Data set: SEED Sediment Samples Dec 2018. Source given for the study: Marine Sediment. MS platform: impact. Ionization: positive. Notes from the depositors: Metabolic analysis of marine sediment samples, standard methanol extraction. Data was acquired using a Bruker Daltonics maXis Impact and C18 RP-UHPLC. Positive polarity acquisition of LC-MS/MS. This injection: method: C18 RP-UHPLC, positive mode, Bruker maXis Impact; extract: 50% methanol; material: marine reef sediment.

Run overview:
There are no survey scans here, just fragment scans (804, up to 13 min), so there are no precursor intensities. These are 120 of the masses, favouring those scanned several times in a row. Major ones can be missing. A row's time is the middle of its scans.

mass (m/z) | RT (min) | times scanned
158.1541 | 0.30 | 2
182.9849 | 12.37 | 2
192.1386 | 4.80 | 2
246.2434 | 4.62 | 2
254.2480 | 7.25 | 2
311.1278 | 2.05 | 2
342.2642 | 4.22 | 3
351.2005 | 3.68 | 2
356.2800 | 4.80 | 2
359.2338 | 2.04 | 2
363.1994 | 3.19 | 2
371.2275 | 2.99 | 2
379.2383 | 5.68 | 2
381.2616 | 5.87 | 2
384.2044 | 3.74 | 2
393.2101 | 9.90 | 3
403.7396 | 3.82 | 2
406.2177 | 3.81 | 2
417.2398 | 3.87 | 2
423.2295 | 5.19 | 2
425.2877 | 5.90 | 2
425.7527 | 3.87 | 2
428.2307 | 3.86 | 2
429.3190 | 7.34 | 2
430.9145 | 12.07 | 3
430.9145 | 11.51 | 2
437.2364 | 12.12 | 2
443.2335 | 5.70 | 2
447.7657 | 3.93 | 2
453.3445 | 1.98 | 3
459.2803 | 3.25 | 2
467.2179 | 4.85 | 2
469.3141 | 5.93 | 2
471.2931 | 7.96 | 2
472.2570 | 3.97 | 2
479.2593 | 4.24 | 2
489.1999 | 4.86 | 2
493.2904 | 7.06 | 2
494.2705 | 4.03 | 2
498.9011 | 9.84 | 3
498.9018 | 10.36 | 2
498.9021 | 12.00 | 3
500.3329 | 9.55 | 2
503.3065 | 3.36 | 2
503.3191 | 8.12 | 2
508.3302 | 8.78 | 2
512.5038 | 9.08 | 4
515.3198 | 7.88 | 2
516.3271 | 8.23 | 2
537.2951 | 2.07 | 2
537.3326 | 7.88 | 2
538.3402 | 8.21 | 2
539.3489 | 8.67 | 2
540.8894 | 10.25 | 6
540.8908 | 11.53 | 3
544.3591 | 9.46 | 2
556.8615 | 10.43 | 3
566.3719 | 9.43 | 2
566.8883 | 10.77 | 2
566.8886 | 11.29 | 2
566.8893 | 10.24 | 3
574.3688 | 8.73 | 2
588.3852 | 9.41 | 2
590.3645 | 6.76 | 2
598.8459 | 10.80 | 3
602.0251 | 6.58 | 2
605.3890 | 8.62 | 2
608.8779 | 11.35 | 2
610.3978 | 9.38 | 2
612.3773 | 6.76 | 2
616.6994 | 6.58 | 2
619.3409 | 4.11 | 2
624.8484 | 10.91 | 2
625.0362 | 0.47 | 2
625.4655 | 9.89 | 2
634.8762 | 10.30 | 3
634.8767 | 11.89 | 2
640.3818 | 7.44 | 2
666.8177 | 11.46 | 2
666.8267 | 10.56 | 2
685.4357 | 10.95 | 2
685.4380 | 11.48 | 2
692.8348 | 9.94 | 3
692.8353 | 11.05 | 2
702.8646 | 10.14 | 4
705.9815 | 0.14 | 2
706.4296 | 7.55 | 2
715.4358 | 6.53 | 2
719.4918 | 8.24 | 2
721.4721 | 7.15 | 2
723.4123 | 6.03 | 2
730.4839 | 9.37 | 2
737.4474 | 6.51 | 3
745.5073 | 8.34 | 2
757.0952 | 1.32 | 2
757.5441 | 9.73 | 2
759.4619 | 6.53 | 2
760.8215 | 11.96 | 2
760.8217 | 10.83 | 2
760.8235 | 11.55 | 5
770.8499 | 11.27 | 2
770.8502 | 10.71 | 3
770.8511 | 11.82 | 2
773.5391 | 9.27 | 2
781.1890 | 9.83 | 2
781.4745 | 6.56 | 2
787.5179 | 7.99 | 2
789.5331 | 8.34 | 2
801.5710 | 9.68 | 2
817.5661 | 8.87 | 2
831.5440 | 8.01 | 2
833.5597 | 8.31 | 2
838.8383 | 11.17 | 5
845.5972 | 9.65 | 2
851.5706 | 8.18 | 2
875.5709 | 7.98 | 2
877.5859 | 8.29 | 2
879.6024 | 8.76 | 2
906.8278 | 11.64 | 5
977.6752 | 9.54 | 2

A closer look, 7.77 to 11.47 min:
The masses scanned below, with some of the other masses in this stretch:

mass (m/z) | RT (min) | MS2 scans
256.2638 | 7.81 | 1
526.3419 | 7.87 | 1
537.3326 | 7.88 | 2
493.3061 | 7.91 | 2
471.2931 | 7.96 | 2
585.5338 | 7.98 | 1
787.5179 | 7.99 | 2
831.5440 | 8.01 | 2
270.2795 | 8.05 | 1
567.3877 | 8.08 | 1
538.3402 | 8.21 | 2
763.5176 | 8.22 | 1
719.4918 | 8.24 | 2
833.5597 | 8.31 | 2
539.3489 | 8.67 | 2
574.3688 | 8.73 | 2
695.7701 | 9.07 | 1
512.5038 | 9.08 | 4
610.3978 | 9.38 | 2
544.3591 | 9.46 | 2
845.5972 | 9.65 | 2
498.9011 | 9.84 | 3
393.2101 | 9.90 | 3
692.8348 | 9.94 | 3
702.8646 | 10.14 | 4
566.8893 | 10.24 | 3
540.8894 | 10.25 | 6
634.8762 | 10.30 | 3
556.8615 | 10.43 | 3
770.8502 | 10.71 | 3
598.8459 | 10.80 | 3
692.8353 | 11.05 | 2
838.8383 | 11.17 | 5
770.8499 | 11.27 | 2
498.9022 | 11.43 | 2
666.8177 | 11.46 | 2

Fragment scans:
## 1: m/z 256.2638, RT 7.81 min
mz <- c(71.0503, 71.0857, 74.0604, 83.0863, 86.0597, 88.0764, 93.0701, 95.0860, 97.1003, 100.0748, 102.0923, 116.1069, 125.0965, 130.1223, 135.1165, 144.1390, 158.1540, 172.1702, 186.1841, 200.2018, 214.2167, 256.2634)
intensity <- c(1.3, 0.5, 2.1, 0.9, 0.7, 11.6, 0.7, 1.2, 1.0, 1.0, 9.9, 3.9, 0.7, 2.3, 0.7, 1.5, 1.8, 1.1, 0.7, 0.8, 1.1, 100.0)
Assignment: Likely amylamine-C11:0, CCCCCCCCCCC(=O)NCCCCC or a close isomer (C16H33NO, [M+H]+).
Annotated peaks:
- 71.0857: C5H11+
- 74.0604: C3H8NO+
- 83.0863: C6H11+
- 86.0597: C4H8NO+
- 88.0764: C4H10NO+
- 93.0701: C7H9+
- 95.0860: C7H11+
- 97.1003: C7H13+
- 100.0748: C5H10NO+
- 116.1069: C6H14NO+
- 125.0965: C8H13O+
- 130.1223: C7H16NO+
- 135.1165: C10H15+
- 144.1390: C8H18NO+
- 158.1540: C9H20NO+ (loss of C7H14)
- 172.1702: C10H22NO+ (loss of C6H12)
- 186.1841: C11H24NO+ (loss of C5H10)
- 214.2167: C13H28NO+ (loss of C3H6)
- 256.2634: C16H34NO+ (precursor)

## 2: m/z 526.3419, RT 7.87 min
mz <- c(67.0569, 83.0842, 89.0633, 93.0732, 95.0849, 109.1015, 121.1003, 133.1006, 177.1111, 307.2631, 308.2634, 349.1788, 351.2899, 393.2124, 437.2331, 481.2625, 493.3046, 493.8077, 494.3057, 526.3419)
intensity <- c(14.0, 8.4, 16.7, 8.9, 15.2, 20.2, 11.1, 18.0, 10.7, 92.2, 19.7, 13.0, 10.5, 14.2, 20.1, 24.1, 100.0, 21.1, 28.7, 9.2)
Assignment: Low-mass fragments fit 133.1006 C10H13+, 109.1015 C8H13+, 95.0849 C7H11+. No formula scored well. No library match.

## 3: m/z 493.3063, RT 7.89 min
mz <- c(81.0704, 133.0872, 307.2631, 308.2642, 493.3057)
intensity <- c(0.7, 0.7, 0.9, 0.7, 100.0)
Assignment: Tentative composition C30H41N2O4+. A better scan would help confirm this.
Annotated peaks:
- 81.0704: C6H9+
- 307.2631: C20H35O2+
- 493.3057: C30H41N2O4+ (precursor)

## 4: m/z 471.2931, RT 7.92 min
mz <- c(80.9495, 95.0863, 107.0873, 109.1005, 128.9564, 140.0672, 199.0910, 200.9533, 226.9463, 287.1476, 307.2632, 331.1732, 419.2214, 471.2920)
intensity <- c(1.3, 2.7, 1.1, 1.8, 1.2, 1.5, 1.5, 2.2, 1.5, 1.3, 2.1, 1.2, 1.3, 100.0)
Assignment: Tentative composition C25H43O8+. A better scan would help confirm this.

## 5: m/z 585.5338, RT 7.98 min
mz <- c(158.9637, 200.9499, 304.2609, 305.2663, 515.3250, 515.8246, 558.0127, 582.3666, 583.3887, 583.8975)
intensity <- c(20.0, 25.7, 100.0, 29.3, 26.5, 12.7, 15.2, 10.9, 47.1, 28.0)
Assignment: Ion formula C36H70N2NaO2+; adduct and structure open. Another ion of the same compound would help confirm this. Some main peaks are unassigned, so the spectrum may be mixed.

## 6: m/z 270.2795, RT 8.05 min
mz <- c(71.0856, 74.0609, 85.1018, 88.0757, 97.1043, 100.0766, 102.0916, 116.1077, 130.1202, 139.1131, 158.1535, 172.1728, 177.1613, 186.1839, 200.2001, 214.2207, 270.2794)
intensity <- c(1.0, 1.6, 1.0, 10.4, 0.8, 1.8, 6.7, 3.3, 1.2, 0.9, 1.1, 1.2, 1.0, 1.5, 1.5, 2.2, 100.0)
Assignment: C17H36NO+; most likely C17H35NO as [M+H]+. No structure assigned. A better scan would help confirm this.
Annotated peaks:
- 71.0856: C5H11+
- 74.0609: C3H8NO+
- 85.1018: C6H13+
- 88.0757: C4H10NO+
- 102.0916: C5H12NO+
- 116.1077: C6H14NO+
- 158.1535: C9H20NO+
- 200.2001: C12H26NO+ (loss of C5H10)
- 270.2794: C17H36NO+ (precursor)

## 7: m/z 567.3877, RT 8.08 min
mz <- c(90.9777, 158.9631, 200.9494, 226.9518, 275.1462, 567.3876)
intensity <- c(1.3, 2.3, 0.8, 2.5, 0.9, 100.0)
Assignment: Tentative composition C30H56NaO8+. A better scan would help confirm this.

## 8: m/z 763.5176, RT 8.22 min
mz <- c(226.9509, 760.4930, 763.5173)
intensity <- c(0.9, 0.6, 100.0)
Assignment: Tentative composition C38H76NaO13+. A better scan would help confirm this.

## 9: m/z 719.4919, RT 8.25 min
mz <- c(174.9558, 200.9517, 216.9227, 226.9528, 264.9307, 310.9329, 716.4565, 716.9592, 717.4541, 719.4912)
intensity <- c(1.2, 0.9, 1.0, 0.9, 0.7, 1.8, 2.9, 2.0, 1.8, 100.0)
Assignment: Tentative composition C36H72NaO12+. Another ion of the same compound would help confirm this.

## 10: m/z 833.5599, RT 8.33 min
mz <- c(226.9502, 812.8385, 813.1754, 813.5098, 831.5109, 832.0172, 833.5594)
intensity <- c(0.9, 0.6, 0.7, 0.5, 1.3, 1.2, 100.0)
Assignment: Tentative composition C42H82NaO14+. Another ion of the same compound would help confirm this.

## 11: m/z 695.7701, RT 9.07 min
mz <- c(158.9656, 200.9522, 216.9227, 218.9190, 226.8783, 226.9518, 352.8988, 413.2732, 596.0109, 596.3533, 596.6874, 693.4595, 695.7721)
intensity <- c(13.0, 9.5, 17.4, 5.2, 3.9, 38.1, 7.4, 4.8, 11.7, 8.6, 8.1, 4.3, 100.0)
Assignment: Reads as inorganic or metal-containing ion.

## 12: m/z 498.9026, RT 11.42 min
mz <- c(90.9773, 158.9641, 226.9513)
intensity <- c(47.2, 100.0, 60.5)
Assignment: Reads as salt cluster ion.

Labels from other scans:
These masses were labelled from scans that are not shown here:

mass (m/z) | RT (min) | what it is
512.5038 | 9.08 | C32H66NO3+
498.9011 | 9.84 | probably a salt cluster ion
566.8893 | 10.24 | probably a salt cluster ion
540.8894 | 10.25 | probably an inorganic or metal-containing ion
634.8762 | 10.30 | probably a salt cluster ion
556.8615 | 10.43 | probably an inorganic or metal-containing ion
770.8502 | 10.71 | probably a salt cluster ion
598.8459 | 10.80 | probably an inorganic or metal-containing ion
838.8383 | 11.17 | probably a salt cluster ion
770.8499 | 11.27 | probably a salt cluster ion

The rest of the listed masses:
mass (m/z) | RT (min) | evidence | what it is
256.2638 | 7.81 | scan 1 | likely amylamine-C11:0 or an isomer, C16H33NO [M+H]+
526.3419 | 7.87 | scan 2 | unknown
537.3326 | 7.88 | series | probably a PEG-type polymer or detergent, one of a series 44.026 Da apart in neutral mass
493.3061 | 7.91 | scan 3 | tentatively C30H41N2O4+
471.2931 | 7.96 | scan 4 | tentatively C25H43O8+, in a PEG-type series, so probably a contaminant
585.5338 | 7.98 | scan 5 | probably C36H70N2NaO2+ (the spectrum may be mixed)
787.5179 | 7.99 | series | probably a PEG-type polymer or detergent, one of a series 44.026 Da apart in neutral mass
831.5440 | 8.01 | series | probably a PEG-type polymer or detergent, one of a series 44.026 Da apart in neutral mass
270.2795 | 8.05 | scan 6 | probably C17H35NO [M+H]+
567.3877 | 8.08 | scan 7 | tentatively C30H56NaO8+
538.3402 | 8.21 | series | probably a PEG-type polymer or detergent, one of a series 44.026 Da apart in neutral mass
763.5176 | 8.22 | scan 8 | tentatively C38H76NaO13+, in a PEG-type series, so probably a contaminant
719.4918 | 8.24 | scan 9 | tentatively C36H72NaO12+, in a PEG-type series, so probably a contaminant
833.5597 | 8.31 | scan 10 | tentatively C42H82NaO14+, in a PEG-type series, so probably a contaminant
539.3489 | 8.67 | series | probably a PEG-type polymer or detergent, one of a series 44.026 Da apart in neutral mass
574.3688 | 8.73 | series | probably a PEG-type polymer or detergent, one of a series 44.026 Da apart in neutral mass
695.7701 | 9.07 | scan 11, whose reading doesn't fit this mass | unknown
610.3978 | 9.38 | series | probably a PEG-type polymer or detergent, one of a series 44.026 Da apart in neutral mass
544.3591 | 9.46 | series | probably a PEG-type polymer or detergent, one of a series 44.026 Da apart in neutral mass
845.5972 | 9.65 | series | probably a PEG-type polymer or detergent, one of a series 44.026 Da apart in neutral mass
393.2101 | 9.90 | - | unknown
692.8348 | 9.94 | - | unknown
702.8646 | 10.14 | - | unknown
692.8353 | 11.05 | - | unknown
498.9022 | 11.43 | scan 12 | probably a salt cluster ion
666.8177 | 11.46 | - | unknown